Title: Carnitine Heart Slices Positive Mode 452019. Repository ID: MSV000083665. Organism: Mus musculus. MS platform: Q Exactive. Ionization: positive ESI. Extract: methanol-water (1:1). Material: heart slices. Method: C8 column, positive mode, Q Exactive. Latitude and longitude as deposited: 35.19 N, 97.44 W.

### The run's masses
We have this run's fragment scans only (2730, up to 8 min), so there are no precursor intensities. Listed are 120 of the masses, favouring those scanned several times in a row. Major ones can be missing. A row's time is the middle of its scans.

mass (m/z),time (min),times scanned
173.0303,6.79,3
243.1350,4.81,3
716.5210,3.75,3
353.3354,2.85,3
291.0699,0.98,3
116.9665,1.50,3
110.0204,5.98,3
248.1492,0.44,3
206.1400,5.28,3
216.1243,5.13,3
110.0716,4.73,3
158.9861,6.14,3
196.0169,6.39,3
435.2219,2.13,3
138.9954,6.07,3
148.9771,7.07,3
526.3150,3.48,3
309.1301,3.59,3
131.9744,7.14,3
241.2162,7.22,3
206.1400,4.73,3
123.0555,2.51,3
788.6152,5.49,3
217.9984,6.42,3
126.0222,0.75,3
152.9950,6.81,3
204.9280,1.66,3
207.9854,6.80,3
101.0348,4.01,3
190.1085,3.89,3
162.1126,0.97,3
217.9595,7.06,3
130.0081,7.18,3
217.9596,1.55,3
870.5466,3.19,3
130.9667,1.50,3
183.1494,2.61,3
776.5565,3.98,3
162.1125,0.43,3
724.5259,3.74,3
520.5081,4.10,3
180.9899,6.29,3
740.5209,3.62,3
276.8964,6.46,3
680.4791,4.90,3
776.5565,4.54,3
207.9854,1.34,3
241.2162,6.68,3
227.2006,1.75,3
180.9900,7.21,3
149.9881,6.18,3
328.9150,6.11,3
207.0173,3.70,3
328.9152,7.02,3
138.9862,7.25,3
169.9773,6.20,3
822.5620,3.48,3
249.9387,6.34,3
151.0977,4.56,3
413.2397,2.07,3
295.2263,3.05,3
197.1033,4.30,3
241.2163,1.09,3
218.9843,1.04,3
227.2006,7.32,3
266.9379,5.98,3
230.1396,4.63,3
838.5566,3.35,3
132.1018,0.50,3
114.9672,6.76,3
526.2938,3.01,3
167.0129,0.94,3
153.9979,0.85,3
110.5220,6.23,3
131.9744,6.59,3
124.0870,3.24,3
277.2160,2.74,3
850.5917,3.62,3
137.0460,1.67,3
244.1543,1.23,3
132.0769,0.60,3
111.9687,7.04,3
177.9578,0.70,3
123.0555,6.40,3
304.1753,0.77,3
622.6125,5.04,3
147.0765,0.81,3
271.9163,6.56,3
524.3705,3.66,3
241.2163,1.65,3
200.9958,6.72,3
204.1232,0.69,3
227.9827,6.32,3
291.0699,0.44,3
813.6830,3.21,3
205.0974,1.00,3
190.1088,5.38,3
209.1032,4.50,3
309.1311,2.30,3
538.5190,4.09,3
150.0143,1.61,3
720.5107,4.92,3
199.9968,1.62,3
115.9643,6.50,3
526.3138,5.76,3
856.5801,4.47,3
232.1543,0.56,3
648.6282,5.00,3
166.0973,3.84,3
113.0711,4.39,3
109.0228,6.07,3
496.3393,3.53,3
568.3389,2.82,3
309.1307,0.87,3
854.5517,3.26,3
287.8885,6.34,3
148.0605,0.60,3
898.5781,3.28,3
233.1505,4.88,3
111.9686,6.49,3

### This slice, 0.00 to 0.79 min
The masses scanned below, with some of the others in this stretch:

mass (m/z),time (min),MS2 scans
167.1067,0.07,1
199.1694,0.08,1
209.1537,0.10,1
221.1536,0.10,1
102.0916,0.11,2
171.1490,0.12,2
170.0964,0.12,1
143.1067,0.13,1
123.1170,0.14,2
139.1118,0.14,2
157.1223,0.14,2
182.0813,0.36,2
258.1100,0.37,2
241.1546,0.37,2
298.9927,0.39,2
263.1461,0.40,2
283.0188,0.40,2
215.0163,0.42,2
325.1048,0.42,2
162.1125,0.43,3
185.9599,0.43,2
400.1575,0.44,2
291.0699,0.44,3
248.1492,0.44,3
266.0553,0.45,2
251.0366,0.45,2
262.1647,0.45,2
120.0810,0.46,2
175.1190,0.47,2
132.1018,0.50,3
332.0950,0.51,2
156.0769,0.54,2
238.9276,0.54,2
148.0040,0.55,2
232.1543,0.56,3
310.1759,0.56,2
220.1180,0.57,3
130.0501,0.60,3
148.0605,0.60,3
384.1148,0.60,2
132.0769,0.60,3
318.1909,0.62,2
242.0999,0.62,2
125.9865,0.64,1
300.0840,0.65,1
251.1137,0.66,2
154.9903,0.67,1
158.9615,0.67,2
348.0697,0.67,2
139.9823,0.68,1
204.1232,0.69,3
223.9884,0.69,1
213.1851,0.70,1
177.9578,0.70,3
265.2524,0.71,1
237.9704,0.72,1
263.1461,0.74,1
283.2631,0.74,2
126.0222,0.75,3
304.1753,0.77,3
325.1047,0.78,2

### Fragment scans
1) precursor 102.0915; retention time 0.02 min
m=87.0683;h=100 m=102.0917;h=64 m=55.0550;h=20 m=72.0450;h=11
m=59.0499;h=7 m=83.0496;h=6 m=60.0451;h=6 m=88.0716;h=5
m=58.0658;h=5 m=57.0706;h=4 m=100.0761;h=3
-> Ion formula probably C5H12NO+.
Annotated peaks:
- 55.0550 = C4H7+ loss of CH5NO
- 58.0658 = C3H8N+ loss of C2H4O
- 59.0499 = C3H7O+ loss of C2H5N
- 60.0451 = C2H6NO+ loss of C3H6
- 72.0450 = C3H6NO+ loss of C2H6
- 102.0917 = C5H12NO+ precursor

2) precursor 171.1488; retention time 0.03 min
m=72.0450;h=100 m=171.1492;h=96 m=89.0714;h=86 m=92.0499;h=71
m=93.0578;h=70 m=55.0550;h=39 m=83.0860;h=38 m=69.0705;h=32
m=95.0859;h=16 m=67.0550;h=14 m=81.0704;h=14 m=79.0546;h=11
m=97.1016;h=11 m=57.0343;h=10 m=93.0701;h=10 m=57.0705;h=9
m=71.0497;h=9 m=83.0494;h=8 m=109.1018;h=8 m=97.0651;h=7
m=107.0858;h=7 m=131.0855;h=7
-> Likely formula C9H18N2O ([M+H]+, ion C9H19N2O+).
Annotated peaks:
- 55.0550 = C4H7+ loss of C5H12N2O
- 57.0343 = C3H5O+ loss of C6H14N2
- 57.0705 = C4H9+ loss of C5H10N2O
- 67.0550 = C5H7+ loss of C4H12N2O
- 69.0705 = C5H9+ loss of C4H10N2O
- 71.0497 = C4H7O+ loss of C5H12N2
- 72.0450 = C3H6NO+ loss of C6H13N
- 79.0546 = C6H7+
- 81.0704 = C6H9+ loss of C3H10N2O
- 83.0494 = C5H7O+ loss of C4H12N2
- 83.0860 = C6H11+ loss of C3H8N2O
- 89.0714 = C3H9N2O+ loss of C6H10
- 92.0499 = C6H6N+
- 93.0578 = C6H7N+•
- 93.0701 = C7H9+
- 95.0859 = C7H11+ loss of C2H8N2O
- 97.0651 = C6H9O+ loss of C3H10N2
- 97.1016 = C7H13+ loss of C2H6N2O
- 107.0858 = C8H11+
- 109.1018 = C8H13+ loss of CH6N2O
- 171.1492 = C9H19N2O+ precursor
Possible structures for C9H18N2O [M+H]+ (probability):
- 3-Cyclohexyl-1,1-dimethylurea, CN(C)C(=O)NC1CCCCC1, p=16%
- none of these, p=84%

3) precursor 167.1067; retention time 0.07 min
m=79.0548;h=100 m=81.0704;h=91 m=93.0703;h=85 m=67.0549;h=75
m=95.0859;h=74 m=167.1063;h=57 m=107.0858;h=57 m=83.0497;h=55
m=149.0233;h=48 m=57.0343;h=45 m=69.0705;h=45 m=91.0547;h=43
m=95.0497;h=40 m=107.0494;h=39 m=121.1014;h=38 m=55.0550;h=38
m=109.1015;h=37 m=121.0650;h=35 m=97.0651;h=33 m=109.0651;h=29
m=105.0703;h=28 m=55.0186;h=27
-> Precursor loses CH2O2 to 121.1014, C2H6O to 121.0650, C2H4O2 to 107.0858. By mass alone: 121.1014 C9H13+, 121.0650 C8H9O+, 109.1015 C8H13+, 109.0651 C7H9O+, 107.0858 C8H11+, 107.0494 C7H7O+, 105.0703 C8H9+, 97.0651 C6H9O+, 95.0859 C7H11+, 95.0497 C6H7O+, 93.0703 C7H9+, 91.0547 C7H7+, 83.0497 C5H7O+, 81.0704 C6H9+, 79.0548 C6H7+, 69.0705 C5H9+, 67.0549 C5H7+, 57.0343 C3H5O+, 55.0550 C4H7+, 55.0186 C3H3O+. Commonly read as 91.0547 (benzyl or tropylium), though other structures fit. No confident formula. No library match.

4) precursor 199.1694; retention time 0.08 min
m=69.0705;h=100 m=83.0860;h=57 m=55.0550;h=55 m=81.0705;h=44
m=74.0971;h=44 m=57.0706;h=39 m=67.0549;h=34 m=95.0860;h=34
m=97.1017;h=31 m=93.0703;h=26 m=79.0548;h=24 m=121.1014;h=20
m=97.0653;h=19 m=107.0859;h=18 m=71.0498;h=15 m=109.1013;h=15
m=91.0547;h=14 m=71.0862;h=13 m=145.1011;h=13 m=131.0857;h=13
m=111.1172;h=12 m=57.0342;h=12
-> Likely formula C12H22O2 ([M+H]+, ion C12H23O2+).
Annotated peaks:
- 55.0550 = C4H7+ loss of C8H16O2
- 57.0342 = C3H5O+ loss of C9H18O
- 57.0706 = C4H9+ loss of C8H14O2
- 67.0549 = C5H7+ loss of C7H16O2
- 69.0705 = C5H9+ loss of C7H14O2
- 71.0498 = C4H7O+ loss of C8H16O
- 71.0862 = C5H11+ loss of C7H12O2
- 79.0548 = C6H7+
- 81.0705 = C6H9+ loss of C6H14O2
- 83.0860 = C6H11+ loss of C6H12O2
- 91.0547 = C7H7+
- 93.0703 = C7H9+
- 95.0860 = C7H11+ loss of C5H12O2
- 97.0653 = C6H9O+ loss of C6H14O
- 97.1017 = C7H13+ loss of C5H10O2
- 107.0859 = C8H11+
- 109.1013 = C8H13+ loss of C4H10O2
- 111.1172 = C8H15+ loss of C4H8O2
- 121.1014 = C9H13+

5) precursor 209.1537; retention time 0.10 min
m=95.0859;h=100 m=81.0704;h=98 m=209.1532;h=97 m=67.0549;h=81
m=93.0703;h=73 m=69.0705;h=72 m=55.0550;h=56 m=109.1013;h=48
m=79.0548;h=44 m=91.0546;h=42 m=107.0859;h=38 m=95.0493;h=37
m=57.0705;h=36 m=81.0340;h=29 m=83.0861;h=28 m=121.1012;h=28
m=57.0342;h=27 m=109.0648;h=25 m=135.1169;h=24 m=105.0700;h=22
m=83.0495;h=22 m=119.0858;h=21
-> By mass alone: 135.1169 C10H15+, 121.1012 C9H13+, 119.0858 C9H11+, 109.1013 C8H13+, 107.0859 C8H11+, 105.0700 C8H9+, 95.0859 C7H11+, 95.0493 C6H7O+, 93.0703 C7H9+, 91.0546 C7H7+, 83.0861 C6H11+, 83.0495 C5H7O+, 81.0704 C6H9+, 81.0340 C5H5O+, 79.0548 C6H7+, 69.0705 C5H9+, 67.0549 C5H7+, 57.0705 C4H9+, 57.0342 C3H5O+, 55.0550 C4H7+. Commonly read as 91.0546 (benzyl or tropylium), though other structures fit. No confident formula. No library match.

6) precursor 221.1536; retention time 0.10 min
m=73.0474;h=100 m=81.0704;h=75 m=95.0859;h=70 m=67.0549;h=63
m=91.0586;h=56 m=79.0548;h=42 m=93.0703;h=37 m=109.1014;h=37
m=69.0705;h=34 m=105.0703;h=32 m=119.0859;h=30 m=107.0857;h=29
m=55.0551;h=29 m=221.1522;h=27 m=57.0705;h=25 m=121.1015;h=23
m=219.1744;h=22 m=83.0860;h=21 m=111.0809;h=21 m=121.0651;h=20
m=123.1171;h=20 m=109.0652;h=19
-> Ion formula C14H21O2+; adduct and structure open.
Annotated peaks:
- 55.0551 = C4H7+ loss of C10H14O2
- 57.0705 = C4H9+ loss of C10H12O2
- 67.0549 = C5H7+ loss of C9H14O2
- 69.0705 = C5H9+ loss of C9H12O2
- 79.0548 = C6H7+ loss of C8H14O2
- 81.0704 = C6H9+ loss of C8H12O2
- 83.0860 = C6H11+ loss of C8H10O2
- 93.0703 = C7H9+ loss of C7H12O2
- 95.0859 = C7H11+ loss of C7H10O2
- 105.0703 = C8H9+ loss of C6H12O2
- 107.0857 = C8H11+ loss of C6H10O2
- 109.0652 = C7H9O+ loss of C7H12O
- 109.1014 = C8H13+ loss of C6H8O2
- 111.0809 = C7H11O+ loss of C7H10O
- 119.0859 = C9H11+ loss of C5H10O2
- 121.0651 = C8H9O+ loss of C6H12O
- 121.1015 = C9H13+ loss of C5H8O2
- 123.1171 = C9H15+ loss of C5H6O2
- 221.1522 = C14H21O2+ precursor

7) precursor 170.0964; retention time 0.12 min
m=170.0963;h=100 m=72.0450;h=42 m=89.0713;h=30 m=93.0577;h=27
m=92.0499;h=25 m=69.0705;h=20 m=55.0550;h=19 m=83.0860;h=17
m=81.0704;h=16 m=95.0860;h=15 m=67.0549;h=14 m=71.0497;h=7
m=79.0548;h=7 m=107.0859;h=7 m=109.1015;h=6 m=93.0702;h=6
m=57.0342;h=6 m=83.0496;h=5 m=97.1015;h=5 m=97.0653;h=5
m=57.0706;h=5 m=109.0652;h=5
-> Ion formula C12H12N+; adduct and structure open.

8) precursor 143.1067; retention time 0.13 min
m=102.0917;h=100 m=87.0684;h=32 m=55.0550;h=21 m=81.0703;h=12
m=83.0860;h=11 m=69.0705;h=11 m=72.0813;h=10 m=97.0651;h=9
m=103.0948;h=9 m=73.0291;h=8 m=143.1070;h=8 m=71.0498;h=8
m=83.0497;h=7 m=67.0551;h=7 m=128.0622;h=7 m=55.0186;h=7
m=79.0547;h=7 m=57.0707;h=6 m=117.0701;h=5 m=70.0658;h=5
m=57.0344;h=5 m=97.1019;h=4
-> Likely formula C8H14O2 ([M+H]+, ion C8H15O2+). Much of the strong signal is not assigned to this ion.

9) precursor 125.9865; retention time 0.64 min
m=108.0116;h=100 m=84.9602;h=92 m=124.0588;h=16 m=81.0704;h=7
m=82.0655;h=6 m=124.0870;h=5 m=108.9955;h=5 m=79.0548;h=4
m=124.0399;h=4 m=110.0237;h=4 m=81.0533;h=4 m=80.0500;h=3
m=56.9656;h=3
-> No confident formula. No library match.

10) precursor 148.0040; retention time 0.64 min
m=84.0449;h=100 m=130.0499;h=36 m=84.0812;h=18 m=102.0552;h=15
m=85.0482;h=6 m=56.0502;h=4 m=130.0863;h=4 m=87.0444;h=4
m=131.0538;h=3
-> Ion formula probably C2H7NNaO3S+. The call may need more than this one scan. Much of the strong signal is not assigned to this ion.

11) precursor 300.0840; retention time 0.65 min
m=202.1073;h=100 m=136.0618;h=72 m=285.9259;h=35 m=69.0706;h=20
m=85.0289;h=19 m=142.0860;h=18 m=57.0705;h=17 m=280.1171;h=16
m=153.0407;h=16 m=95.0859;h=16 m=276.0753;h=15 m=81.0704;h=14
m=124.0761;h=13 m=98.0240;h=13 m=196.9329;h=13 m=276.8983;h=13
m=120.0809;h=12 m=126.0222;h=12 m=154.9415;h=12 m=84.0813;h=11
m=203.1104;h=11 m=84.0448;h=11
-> Likely formula C9H18NO8P ([M+H]+, ion C9H19NO8P+). A better scan would help confirm this.
Annotated peaks:
- 57.0705 = C4H9+
- 69.0706 = C5H9+
- 81.0704 = C6H9+
- 84.0448 = C4H6NO+
- 84.0813 = C5H10N+
- 85.0289 = C4H5O2+
- 95.0859 = C7H11+
- 98.0240 = C4H4NO2+
- 120.0809 = C8H10N+
- 124.0761 = C7H10NO+
- 136.0618 = C4H10NO4+ loss of C5H9O4P
- 142.0860 = C7H12NO2+ loss of C2H7O6P
- 202.1073 = C9H16NO4+ loss of H3PO4
Possible structures for C9H18NO8P [M+H]+ (probability):
- Phosphopantothenic acid, CC(C)(COP(=O)(O)O)C(O)C(=O)NCCC(=O)O, p=37%
- none of these, p=63%

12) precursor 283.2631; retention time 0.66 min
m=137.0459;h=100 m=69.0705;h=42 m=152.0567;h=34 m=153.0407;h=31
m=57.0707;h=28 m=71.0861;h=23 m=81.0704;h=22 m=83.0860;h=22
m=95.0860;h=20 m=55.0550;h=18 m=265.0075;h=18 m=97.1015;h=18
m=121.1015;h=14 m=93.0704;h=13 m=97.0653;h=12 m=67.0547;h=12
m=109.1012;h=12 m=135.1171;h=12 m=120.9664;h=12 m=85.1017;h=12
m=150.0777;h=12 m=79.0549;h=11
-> Ion formula C18H35O2+; adduct and structure open.
Annotated peaks:
- 55.0550 = C4H7+
- 57.0707 = C4H9+
- 67.0547 = C5H7+
- 69.0705 = C5H9+
- 71.0861 = C5H11+
- 79.0549 = C6H7+
- 81.0704 = C6H9+
- 83.0860 = C6H11+
- 85.1017 = C6H13+ loss of C12H22O2
- 93.0704 = C7H9+
- 95.0860 = C7H11+ loss of C11H24O2
- 97.0653 = C6H9O+ loss of C12H26O
- 97.1015 = C7H13+ loss of C11H22O2
- 109.1012 = C8H13+ loss of C10H22O2
- 121.1015 = C9H13+
- 135.1171 = C10H15+

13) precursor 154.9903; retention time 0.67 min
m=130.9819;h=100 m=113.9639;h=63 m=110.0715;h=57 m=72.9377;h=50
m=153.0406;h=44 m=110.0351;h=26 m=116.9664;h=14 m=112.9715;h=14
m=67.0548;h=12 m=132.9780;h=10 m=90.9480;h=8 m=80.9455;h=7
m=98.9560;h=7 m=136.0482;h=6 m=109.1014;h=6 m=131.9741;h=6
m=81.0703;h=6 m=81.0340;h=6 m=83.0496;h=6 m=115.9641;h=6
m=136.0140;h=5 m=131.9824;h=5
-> Reads as iron adduct ion (FeC4H7N2O+). A better scan would help confirm this.

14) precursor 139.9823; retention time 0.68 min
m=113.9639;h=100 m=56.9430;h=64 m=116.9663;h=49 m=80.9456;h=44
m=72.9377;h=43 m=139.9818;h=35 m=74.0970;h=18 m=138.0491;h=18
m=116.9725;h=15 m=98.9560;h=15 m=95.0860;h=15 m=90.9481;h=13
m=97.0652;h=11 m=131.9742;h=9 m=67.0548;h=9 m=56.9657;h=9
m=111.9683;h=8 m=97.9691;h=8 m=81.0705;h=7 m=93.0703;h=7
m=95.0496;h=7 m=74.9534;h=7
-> Likely inorganic or metal-containing ion.

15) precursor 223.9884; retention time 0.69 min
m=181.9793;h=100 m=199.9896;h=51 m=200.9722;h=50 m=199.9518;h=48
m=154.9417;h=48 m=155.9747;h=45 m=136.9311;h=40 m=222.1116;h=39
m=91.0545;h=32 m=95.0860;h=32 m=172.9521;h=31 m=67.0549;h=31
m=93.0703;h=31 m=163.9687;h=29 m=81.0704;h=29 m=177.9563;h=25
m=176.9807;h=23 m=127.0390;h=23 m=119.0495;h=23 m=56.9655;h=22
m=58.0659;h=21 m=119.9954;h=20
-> Likely inorganic or metal-containing ion. A better scan would help confirm this.

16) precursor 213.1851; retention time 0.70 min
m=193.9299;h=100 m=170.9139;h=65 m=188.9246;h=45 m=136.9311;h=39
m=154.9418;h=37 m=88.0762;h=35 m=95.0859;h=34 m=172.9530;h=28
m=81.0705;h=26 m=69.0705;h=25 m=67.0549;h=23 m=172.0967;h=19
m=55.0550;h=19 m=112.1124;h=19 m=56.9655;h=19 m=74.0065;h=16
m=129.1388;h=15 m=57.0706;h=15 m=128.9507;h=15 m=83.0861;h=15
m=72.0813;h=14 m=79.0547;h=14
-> By mass alone: 95.0859 C7H11+, 83.0861 C6H11+, 81.0705 C6H9+, 69.0705 C5H9+, 67.0549 C5H7+, 57.0706 C4H9+, 55.0550 C4H7+. No confident formula. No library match.

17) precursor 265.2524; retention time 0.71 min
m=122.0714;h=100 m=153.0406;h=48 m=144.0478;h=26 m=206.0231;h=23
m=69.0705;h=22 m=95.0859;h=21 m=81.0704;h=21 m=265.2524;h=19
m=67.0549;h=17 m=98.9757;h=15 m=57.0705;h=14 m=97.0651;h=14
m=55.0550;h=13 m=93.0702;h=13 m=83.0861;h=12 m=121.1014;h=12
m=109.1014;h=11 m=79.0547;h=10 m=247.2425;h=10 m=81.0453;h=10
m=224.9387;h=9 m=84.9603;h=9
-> Ion formula C18H33O+; adduct and structure open.

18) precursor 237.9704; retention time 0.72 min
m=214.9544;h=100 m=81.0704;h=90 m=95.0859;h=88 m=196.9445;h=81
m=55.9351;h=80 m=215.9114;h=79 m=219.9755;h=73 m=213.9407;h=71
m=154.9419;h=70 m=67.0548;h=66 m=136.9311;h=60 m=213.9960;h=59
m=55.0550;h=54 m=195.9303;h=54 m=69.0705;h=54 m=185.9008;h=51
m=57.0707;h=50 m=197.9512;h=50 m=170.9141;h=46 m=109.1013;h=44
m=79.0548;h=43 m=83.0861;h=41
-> Likely inorganic or metal-containing ion. A better scan would help confirm this.

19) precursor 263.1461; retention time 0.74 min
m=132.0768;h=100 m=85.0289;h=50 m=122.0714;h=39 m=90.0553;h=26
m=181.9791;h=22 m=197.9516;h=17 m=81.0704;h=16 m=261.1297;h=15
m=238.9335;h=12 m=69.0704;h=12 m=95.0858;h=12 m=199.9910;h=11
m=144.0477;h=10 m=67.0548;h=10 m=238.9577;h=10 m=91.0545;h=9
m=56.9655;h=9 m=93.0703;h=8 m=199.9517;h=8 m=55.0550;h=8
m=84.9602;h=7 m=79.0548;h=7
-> [2M+H]+ of C4H9N3O2, probably Creatine, CN(CC(=O)O)C(=N)N. Likely class: Carboxylic acids and derivatives. Another ion of the same compound would help confirm this.
Annotated peaks:
- 55.0550 = C4H7+
- 85.0289 = C4H5O2+ loss of C4H14N6O2
- 90.0553 = C3H8NO2+ loss of C5H11N5O2
- 122.0714 = C6H8N3+
- 132.0768 = C4H10N3O2+ loss of C4H9N3O2

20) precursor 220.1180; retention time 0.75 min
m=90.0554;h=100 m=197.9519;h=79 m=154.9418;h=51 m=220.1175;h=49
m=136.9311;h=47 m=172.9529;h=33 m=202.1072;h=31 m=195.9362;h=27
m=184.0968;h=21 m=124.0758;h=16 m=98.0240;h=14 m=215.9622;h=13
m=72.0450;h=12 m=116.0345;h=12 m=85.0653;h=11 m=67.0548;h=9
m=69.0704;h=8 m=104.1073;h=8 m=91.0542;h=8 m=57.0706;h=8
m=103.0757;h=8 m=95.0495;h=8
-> [M+H]+ of C9H17NO5, probably pantothenic acid, CC(C)(CO)C(O)C(=O)NCCC(=O)O.

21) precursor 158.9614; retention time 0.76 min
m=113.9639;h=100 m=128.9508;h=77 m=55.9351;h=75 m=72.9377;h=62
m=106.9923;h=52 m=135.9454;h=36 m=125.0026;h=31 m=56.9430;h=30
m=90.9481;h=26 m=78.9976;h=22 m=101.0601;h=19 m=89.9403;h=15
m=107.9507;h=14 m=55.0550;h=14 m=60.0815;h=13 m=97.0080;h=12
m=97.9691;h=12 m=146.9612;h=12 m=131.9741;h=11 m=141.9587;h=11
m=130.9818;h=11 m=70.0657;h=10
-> Likely salt cluster ion.

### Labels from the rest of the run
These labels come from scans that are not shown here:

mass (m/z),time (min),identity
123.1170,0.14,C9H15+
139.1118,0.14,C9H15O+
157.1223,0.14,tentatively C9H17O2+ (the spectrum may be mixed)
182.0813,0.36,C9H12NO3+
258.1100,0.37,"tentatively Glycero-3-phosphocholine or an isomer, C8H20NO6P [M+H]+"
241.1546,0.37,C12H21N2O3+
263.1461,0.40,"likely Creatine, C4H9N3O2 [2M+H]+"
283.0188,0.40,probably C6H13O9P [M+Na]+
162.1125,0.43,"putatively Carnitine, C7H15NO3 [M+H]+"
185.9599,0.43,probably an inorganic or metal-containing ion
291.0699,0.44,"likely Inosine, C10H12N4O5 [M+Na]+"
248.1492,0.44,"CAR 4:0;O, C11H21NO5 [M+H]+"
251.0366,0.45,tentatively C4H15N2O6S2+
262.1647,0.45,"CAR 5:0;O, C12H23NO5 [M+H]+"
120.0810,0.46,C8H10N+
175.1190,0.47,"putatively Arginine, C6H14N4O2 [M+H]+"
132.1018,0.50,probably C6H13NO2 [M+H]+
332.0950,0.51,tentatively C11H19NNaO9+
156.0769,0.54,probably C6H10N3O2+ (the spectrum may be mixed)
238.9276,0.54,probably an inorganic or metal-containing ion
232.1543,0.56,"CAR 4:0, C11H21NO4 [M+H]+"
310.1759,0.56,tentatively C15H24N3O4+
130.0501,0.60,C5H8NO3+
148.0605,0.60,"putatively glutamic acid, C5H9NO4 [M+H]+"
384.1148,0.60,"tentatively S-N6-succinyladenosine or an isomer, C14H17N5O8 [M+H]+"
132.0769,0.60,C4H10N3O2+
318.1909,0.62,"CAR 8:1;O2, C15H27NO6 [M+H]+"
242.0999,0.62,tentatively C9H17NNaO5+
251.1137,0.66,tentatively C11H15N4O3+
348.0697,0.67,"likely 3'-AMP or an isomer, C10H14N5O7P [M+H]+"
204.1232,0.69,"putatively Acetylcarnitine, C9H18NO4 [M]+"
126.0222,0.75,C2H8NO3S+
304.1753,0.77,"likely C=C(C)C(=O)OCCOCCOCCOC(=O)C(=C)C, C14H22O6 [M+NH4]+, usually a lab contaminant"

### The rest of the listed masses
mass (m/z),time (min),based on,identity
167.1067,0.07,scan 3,not assigned
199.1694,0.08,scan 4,probably C12H22O2 [M+H]+
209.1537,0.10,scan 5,not assigned
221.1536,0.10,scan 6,C14H21O2+
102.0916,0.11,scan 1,tentatively C5H12NO+
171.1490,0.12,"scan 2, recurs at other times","probably C9H18N2O [M+H]+ (perhaps background, or a peak's tail)"
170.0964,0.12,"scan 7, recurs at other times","probably C12H12N+ (perhaps background, or a peak's tail)"
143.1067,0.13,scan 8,probably C8H14O2 [M+H]+ (the spectrum may be mixed)
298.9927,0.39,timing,probably [M+K]+ of the molecule that gives 283.0188 (C6H13O9P)
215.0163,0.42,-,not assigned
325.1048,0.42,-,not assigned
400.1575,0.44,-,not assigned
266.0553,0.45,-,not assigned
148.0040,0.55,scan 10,tentatively C2H7NNaO3S+ (the spectrum may be mixed)
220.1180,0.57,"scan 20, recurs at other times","likely pantothenic acid, C9H17NO5 [M+H]+ (perhaps background, or a peak's tail)"
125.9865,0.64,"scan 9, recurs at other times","not assigned (perhaps background, or a peak's tail)"
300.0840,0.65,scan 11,probably C9H18NO8P [M+H]+
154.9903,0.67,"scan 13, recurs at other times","probably an iron adduct ion (perhaps background, or a peak's tail)"
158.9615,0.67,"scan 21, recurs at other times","probably a salt cluster ion (perhaps background, or a peak's tail)"
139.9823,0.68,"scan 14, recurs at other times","probably an inorganic or metal-containing ion (perhaps background, or a peak's tail)"
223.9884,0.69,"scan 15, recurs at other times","probably an inorganic or metal-containing ion (perhaps background, or a peak's tail)"
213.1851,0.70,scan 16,not assigned
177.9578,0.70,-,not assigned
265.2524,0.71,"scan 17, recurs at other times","probably C18H33O+ (perhaps background, or a peak's tail)"
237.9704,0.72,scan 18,probably an inorganic or metal-containing ion
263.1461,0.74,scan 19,"likely Creatine, C4H9N3O2 [2M+H]+"
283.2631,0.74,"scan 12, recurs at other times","C18H35O2+ (perhaps background, or a peak's tail)"
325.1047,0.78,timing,"probably [M+K]+ of the molecule that gives 304.1753 (likely C=C(C)C(=O)OCCOCCOCCOC(=O)C(=C)C), usually a lab contaminant"

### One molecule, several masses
- At 0.40 min, 2 masses probably come from one molecule, C6H13O9P: 283.0188 [M+Na]+ and 298.9927 [M+K]+.
- At 0.77 min, 2 masses probably come from one molecule, likely C=C(C)C(=O)OCCOCCOCCOC(=O)C(=C)C (C14H22O6), usually a lab contaminant: 304.1753 [M+NH4]+ and 325.1047 [M+K]+.